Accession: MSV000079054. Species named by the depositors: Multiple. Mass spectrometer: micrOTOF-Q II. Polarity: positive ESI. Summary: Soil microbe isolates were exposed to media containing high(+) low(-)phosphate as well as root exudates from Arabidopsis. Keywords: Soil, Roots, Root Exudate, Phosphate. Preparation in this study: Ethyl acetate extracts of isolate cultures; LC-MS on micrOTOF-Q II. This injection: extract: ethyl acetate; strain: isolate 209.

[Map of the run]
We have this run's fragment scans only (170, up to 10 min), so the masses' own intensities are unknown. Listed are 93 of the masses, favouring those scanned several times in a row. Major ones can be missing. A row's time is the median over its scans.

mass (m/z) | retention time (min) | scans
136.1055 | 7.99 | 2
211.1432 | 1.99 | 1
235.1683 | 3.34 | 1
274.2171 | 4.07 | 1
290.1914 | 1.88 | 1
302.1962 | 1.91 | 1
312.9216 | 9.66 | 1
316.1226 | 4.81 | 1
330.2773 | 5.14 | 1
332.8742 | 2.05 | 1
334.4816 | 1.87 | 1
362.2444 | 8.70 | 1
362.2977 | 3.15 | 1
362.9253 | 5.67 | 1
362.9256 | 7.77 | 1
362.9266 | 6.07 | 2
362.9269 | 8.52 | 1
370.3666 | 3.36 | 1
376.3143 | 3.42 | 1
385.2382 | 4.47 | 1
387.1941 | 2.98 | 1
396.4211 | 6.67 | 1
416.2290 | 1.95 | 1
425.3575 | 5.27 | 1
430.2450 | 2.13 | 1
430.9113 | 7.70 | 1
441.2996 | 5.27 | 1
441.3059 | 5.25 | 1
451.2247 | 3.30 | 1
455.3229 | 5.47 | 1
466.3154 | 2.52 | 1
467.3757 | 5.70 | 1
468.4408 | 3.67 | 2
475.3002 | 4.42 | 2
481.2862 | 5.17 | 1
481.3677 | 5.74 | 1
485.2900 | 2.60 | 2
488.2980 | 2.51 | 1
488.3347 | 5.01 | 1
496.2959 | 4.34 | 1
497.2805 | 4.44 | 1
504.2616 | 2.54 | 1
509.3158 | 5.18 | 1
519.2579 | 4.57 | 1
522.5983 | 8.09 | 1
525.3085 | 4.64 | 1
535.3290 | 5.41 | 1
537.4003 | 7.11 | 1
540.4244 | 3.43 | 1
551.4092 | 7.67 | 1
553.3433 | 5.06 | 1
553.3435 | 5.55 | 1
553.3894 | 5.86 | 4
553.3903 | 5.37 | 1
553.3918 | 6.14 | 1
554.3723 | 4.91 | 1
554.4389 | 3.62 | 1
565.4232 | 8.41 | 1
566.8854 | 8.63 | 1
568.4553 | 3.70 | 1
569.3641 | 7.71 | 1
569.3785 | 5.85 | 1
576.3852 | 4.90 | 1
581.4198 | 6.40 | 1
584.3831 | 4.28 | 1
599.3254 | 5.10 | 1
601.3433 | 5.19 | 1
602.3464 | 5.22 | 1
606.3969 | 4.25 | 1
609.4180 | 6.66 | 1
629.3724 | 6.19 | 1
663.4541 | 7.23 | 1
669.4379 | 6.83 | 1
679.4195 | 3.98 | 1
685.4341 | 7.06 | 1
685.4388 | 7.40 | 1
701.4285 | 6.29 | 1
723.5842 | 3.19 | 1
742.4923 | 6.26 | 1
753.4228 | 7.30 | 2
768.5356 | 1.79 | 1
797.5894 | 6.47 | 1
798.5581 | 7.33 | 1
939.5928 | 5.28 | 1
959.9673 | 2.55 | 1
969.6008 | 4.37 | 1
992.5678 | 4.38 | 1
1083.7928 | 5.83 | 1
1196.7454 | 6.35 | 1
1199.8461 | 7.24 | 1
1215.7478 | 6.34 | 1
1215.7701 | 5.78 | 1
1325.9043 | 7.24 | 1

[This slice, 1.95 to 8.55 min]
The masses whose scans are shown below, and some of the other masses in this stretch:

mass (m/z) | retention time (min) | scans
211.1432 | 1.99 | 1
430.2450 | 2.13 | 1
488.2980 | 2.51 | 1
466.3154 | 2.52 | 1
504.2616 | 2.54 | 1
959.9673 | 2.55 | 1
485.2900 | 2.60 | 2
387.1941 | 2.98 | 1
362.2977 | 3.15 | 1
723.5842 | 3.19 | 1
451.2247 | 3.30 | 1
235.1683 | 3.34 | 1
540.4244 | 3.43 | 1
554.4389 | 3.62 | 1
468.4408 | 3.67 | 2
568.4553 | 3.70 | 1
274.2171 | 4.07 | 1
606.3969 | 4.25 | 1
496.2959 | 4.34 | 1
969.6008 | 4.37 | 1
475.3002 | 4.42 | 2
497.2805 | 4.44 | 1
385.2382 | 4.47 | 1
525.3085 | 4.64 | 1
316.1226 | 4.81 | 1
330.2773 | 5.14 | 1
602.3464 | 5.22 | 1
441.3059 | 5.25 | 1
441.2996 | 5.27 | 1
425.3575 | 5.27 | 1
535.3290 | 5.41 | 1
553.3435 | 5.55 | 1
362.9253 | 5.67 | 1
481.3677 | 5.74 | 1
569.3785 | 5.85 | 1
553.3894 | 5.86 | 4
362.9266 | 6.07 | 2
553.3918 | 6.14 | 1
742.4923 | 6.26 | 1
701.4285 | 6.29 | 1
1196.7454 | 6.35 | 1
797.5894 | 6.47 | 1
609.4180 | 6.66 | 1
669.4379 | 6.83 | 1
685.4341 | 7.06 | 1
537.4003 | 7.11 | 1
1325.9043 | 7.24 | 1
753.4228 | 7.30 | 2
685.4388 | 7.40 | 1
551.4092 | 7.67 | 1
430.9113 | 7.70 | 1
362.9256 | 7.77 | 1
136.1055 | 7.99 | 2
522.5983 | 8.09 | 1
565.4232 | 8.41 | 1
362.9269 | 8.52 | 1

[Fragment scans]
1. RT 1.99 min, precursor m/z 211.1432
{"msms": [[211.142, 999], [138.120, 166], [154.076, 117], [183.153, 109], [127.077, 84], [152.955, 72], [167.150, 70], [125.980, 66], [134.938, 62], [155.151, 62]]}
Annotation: Best ion formula, uncertain: C11H19N2O2+. This scan alone may not settle the call.

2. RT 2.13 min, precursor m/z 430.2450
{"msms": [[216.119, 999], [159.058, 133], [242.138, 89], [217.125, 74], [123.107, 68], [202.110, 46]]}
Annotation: The ion is C21H36NO8+. This scan alone may not settle the call. Some main peaks are unassigned, so the spectrum may be mixed.

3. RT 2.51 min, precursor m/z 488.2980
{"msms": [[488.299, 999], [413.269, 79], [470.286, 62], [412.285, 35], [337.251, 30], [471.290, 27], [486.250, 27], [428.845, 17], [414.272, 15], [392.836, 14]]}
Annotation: Tentatively glycocholic acid, CC(CCC(=O)NCC(=O)O)C1CCC2C3C(O)CC4CC(O)CCC4(C)C3CC(O)C12C or a related isomer (C26H43NO6, [M+Na]+). Estimated probability 0.58. Likely class: Steroids and steroid derivatives.
Annotated peaks:
  488.299 C26H43NNaO6+ precursor
  470.286 C26H41NNaO5+ (H2O lost)

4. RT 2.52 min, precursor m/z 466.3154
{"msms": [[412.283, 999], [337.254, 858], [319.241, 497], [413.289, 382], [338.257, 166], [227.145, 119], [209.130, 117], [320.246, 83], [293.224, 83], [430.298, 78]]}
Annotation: Elutes with scan 3, and the two masses fit one molecule, C26H43NO6, as [M+Na]+ there and [M+H]+ here. Tentatively glycocholic acid, CC(CCC(=O)NCC(=O)O)C1CCC2C3C(O)CC4CC(O)CCC4(C)C3CC(O)C12C (C26H43NO6, [M+H]+). Estimated probability 0.55. Likely class: Steroids and steroid derivatives.
Annotated peaks:
  430.298 C26H40NO4+ (2 H2O lost)
  412.283 C26H38NO3+ (3 H2O lost)
  337.254 C24H33O+
  319.241 C24H31+
  227.145 C16H19O+
  209.130 C16H17+
Chance of each structure for C26H43NO6 [M+H]+:
  glycocholic acid, CC(CCC(=O)NCC(=O)O)C1CCC2C3C(O)CC4CC(O)CCC4(C)C3CC(O)C12C: 0.55
  CC(CCC(=O)NCC(=O)O)C1CCC2C3(O)CCC4CC(O)CCC4(C)C3CC(O)C12C: 0.13
  CC(CCC(=O)NCC(=O)O)C1CCC2C3CC(O)C4CC(O)CCC4(C)C3CC(O)C12C: 0.03
  none of these: 0.29

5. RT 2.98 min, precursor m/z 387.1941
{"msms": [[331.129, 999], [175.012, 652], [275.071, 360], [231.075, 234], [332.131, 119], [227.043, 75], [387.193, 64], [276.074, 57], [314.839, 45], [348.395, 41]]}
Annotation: Best ion formula, uncertain: C19H32O6P+. Estimated probability 0.66.
Annotated peaks:
  387.193 C19H32O6P+ precursor
  331.129 C15H24O6P+ (C4H8 lost)
  275.071 C11H16O6P+
Chance of each structure for C19H31O6P [M+H]+:
  CC(C)(C)c1ccc(OP2(=O)OCC(CO)(CO)CO2)c(C(C)(C)C)c1 (in silico): 0.18
  none of these: 0.82

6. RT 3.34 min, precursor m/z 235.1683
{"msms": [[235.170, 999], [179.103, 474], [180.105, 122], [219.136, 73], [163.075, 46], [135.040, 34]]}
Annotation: Best ion formula, uncertain: C15H23O2+. This scan alone may not settle the call.

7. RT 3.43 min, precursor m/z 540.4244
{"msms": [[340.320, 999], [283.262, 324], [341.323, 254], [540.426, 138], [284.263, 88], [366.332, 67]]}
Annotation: C31H58NO6+; most likely C31H57NO6 as [M+H]+. No structure assigned. Estimated probability 0.81. Likely class: Fatty Acyls.
Annotated peaks:
  540.426 C31H58NO6+ precursor
  340.320 C21H42NO2+
  283.262 C18H35O2+
Chance of each structure for C31H57NO6 [M+H]+:
  CCCCCCCCCCCCCCCC(=O)OCCN1C(C)(C)CC(OC(=O)CCC(=O)O)CC1(C)C (in silico): 0.23
  none of these: 0.77

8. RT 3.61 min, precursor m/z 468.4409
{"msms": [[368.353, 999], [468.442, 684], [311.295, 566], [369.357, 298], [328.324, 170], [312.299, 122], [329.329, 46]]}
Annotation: Tentatively CCCCCCCCCCCCCCCCCC(=O)OCCN1C(C)(C)CC(O)CC1(C)C or a related isomer (C29H57NO3, [M+H]+). Estimated probability 0.63.
Annotated peaks:
  468.442 C29H58NO3+ precursor
  368.353 C23H46NO2+
  328.324 C20H42NO2+
  311.295 C20H39O2+

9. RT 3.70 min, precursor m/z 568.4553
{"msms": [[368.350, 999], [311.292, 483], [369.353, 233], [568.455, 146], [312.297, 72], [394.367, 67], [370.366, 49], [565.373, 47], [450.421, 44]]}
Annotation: C33H62NO6+; most likely C33H61NO6 as [M+H]+. No structure assigned. Estimated probability 0.82.
Annotated peaks:
  568.455 C33H62NO6+ precursor
  394.367 C25H48NO2+
  370.366 C23H48NO2+
  368.350 C23H46NO2+
  311.292 C20H39O2+
Chance of each structure for C33H61NO6 [M+H]+:
  CCCCCCCCCCCCCCCCCC(=O)OCCN1C(C)(C)CC(OC(=O)CCC(=O)O)CC1(C)C (in silico): 0.21
  none of these: 0.79

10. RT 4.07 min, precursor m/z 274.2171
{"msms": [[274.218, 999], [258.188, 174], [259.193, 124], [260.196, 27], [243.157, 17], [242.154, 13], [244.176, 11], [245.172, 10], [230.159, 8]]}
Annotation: C18H28NO+; most likely C18H27NO as [M+H]+. No structure assigned. This scan alone may not settle the call. Estimated probability 0.82.
Annotated peaks:
  274.218 C18H28NO+ precursor
  258.188 C17H24NO+ (CH4 lost)
Chance of each structure for C18H27NO [M+H]+:
  5,7-ditert-butyl-2-propan-2-yl-1,3-benzoxazole, CC(C)c1nc2cc(C(C)(C)C)cc(C(C)(C)C)c2o1: 0.25
  CC(C)(C)c1cc(C2=NCCC2)cc(C(C)(C)C)c1O (in silico): 0.12
  4,7-ditert-butyl-5-propan-2-ylfuro[2,3-c]pyridine, CC(C)c1nc(C(C)(C)C)c2occc2c1C(C)(C)C: 0.03
  none of these: 0.60

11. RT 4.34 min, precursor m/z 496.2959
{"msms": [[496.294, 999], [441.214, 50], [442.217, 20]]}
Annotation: Best ion formula, uncertain: C28H44NNaO3P+. Another ion of the same compound would help confirm this.

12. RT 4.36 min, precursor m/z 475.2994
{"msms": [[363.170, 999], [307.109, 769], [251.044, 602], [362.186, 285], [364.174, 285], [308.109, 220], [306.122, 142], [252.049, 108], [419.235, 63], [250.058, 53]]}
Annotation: Tentatively bis(2,4-ditert-butylphenyl) hydrogen phosphate, CC(C)(C)c1ccc(OP(=O)(O)Oc2ccc(C(C)(C)C)cc2C(C)(C)C)c(C(C)(C)C)c1 (C28H43O4P, [M+H]+). Estimated probability 0.70.
Annotated peaks:
  419.235 C24H36O4P+ (C4H8 lost)
  363.170 C20H28O4P+
  307.109 C16H20O4P+
  251.044 C12H12O4P+
Chance of each structure for C28H43O4P [M+H]+:
  bis(2,4-ditert-butylphenyl) hydrogen phosphate, CC(C)(C)c1ccc(OP(=O)(O)Oc2ccc(C(C)(C)C)cc2C(C)(C)C)c(C(C)(C)C)c1: 0.70
  none of these: 0.30

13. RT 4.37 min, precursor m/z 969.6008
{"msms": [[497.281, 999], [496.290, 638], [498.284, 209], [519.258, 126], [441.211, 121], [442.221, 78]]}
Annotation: Best ion formula, uncertain: C56H88N2NaO6P2+. Another ion of the same compound would help confirm this. Estimated probability 0.63.

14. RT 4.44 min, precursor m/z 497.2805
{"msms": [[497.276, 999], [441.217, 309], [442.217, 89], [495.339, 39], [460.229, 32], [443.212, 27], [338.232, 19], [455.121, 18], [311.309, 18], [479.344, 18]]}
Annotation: Appears at about the same time as scan 12, and the two masses fit one molecule, C28H43O4P, as [M+H]+ there and [M+Na]+ here. Tentatively bis(2,4-ditert-butylphenyl) hydrogen phosphate, CC(C)(C)c1ccc(OP(=O)(O)Oc2ccc(C(C)(C)C)cc2C(C)(C)C)c(C(C)(C)C)c1 (C28H43O4P, [M+Na]+). Estimated probability 0.54. Likely class: Organic phosphoric acids and derivatives. Another ion of the same compound would help confirm this.
Annotated peaks:
  497.276 C28H43NaO4P+ precursor
  441.217 C24H35NaO4P+ (C4H8 lost)

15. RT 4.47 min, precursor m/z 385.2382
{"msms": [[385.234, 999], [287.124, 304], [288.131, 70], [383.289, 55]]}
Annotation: Tentatively Diheptyl phthalate, CCCCCCCOC(=O)c1ccccc1C(=O)OCCCCCCC or a related isomer (C22H34O4, [M+Na]+). Estimated probability 0.52.
Annotated peaks:
  385.234 C22H34NaO4+ precursor
  287.124 C15H20NaO4+ (C7H14 lost)
Chance of each structure for C22H34O4 [M+Na]+:
  Diheptyl phthalate, CCCCCCCOC(=O)c1ccccc1C(=O)OCCCCCCC: 0.48
  none of these: 0.52

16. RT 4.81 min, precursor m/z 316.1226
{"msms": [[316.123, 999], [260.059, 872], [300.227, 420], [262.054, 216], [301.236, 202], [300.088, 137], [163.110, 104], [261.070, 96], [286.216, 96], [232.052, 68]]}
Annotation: Likely Bumetrizole, Cc1cc(-n2nc3ccc(Cl)cc3n2)c(O)c(C(C)(C)C)c1 (C17H18ClN3O, [M+H]+). This scan alone may not settle the call. Estimated probability 0.79.
Annotated peaks:
  316.123 C17H19ClN3O+ precursor
  300.088 C16H15ClN3O+ (CH4 lost)
  260.059 C13H11ClN3O+ (C4H8 lost)
  232.052 C13H11ClNO+ (C4H8N2 lost)
Chance of each structure for C17H18ClN3O [M+H]+:
  Bumetrizole, Cc1cc(-n2nc3ccc(Cl)cc3n2)c(O)c(C(C)(C)C)c1: 0.79
  none of these: 0.21

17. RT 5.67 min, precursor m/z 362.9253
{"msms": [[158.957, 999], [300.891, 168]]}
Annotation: Reads as salt cluster ion. This scan alone may not settle the call. Estimated probability 0.73.

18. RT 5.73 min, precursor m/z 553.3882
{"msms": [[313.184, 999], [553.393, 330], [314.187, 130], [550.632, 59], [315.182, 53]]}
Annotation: Best ion formula, uncertain: C30H58NaO5S+. This scan alone may not settle the call. Estimated probability 0.67.
Chance of each structure for C30H58O5S [M+Na]+:
  Didodecyl 3,3'-sulphinylbispropionate, CCCCCCCCCCCCOC(=O)CC[S+]([O-])CCC(=O)OCCCCCCCCCCCC: 0.24
  none of these: 0.76

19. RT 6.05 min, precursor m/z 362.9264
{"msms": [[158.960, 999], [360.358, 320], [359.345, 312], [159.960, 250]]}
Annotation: Reads as salt cluster ion. This scan alone may not settle the call. Estimated probability 0.77.

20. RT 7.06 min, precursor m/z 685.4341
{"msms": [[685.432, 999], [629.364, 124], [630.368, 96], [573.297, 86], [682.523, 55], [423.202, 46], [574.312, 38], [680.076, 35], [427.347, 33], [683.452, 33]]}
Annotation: Best ion formula, uncertain: C42H63NaO4P+. Another ion of the same compound would help confirm this.

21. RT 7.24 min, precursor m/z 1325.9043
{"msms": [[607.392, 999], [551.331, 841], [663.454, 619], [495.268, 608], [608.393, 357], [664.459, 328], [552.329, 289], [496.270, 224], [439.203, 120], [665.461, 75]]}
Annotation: The ion is C84H127O8P2+. Another ion of the same compound would help confirm this. Some main peaks are unassigned, so the spectrum may be mixed.

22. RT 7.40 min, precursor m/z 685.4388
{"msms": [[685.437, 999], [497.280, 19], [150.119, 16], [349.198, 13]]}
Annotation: Likely Tris(2,4-di-tert-butylphenyl)phosphate, CC(C)(C)c1ccc(OP(=O)(Oc2ccc(C(C)(C)C)cc2C(C)(C)C)Oc2ccc(C(C)(C)C)cc2C(C)(C)C)c(C(C)(C)C)c1 (C42H63O4P, [M+Na]+). Estimated probability 0.79. Likely class: Organic phosphoric acids and derivatives. Another ion of the same compound would help confirm this.
Annotated peaks:
  685.437 C42H63NaO4P+ precursor
  349.198 C27H25+

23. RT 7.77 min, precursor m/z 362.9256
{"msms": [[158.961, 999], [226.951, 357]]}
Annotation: Reads as salt cluster ion. This scan alone may not settle the call. Estimated probability 0.77.

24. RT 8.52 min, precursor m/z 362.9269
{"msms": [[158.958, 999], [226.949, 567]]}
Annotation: Reads as salt cluster ion. This scan alone may not settle the call. Estimated probability 0.77.

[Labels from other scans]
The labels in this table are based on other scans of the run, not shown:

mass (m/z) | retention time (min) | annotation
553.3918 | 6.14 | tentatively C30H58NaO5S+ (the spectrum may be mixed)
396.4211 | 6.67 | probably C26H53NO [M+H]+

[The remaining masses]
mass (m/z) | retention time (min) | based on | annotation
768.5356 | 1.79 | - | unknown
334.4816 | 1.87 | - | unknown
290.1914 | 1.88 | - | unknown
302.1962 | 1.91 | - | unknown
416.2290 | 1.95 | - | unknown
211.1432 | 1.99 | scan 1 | tentatively C11H19N2O2+
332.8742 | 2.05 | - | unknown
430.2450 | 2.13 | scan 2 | probably C21H36NO8+ (the spectrum may be mixed)
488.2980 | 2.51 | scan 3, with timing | probably [M+Na]+ of the molecule that gives 466.3154 (tentatively glycocholic acid)
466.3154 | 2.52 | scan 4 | tentatively glycocholic acid, C26H43NO6 [M+H]+
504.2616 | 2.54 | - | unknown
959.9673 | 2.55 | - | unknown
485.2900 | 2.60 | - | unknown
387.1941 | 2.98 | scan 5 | tentatively C19H32O6P+
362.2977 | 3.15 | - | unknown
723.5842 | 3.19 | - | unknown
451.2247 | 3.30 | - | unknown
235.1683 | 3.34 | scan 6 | tentatively C15H23O2+
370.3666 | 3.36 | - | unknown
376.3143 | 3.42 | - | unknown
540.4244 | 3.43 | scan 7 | probably C31H57NO6 [M+H]+
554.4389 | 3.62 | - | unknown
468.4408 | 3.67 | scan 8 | tentatively CCCCCCCCCCCCCCCCCC(=O)OCCN1C(C)(C)CC(O)CC1(C)C or an isomer, C29H57NO3 [M+H]+, usually a lab contaminant
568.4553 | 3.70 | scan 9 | probably C33H61NO6 [M+H]+
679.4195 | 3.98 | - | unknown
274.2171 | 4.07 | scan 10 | probably C18H27NO [M+H]+
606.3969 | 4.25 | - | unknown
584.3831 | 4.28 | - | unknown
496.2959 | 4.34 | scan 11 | tentatively C28H44NNaO3P+
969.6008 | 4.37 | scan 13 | tentatively C56H88N2NaO6P2+
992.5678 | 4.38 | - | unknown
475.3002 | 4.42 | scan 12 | tentatively bis(2,4-ditert-butylphenyl) hydrogen phosphate, C28H43O4P [M+H]+, usually a lab contaminant
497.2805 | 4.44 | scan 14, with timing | probably [M+Na]+ of the molecule that gives 475.3002 (C28H43O4P), usually a lab contaminant
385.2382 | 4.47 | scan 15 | tentatively Diheptyl phthalate or an isomer, C22H34O4 [M+Na]+, usually a lab contaminant
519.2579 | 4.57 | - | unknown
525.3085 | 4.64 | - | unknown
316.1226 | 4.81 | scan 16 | likely Bumetrizole, C17H18ClN3O [M+H]+, usually a lab contaminant
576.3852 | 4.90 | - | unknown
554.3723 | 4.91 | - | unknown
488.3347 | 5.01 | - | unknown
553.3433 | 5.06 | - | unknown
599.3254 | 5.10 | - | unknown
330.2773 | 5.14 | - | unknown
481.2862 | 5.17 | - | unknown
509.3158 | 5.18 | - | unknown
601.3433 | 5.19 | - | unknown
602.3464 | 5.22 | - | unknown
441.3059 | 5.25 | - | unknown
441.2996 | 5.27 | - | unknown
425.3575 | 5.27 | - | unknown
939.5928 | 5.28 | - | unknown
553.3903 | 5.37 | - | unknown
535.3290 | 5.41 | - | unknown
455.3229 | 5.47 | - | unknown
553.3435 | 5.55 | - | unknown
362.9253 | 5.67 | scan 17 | probably a salt cluster ion
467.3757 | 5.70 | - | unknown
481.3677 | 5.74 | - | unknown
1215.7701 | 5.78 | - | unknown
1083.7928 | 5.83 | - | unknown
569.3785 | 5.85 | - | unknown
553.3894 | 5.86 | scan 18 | tentatively C30H58NaO5S+
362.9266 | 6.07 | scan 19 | probably a salt cluster ion
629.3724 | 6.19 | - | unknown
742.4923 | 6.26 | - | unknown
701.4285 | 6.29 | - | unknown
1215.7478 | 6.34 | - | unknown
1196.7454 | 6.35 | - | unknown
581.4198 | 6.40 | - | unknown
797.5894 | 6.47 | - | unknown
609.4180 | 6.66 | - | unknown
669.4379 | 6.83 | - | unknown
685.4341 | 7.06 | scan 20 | tentatively C42H63NaO4P+
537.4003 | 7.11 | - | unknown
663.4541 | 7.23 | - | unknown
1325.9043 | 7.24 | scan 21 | probably C84H127O8P2+ (the spectrum may be mixed)
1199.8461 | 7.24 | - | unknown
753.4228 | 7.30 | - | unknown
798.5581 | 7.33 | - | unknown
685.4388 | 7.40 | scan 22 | likely Tris(2,4-di-tert-butylphenyl)phosphate, C42H63O4P [M+Na]+, usually a lab contaminant
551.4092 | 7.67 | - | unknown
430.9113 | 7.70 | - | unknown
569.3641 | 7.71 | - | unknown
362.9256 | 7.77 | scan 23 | probably a salt cluster ion
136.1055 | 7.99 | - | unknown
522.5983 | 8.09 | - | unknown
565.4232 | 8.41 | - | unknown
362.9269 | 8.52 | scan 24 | probably a salt cluster ion
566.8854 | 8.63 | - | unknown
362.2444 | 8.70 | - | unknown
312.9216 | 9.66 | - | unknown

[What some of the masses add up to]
- At 2.52 min, 2 masses probably come from one molecule, tentatively glycocholic acid (C26H43NO6): 466.3154 [M+H]+ and 488.2980 [M+Na]+.
- At 4.42 min, 2 masses probably come from one molecule, tentatively bis(2,4-ditert-butylphenyl) hydrogen phosphate (C28H43O4P), usually a lab contaminant: 475.3002 [M+H]+ and 497.2805 [M+Na]+.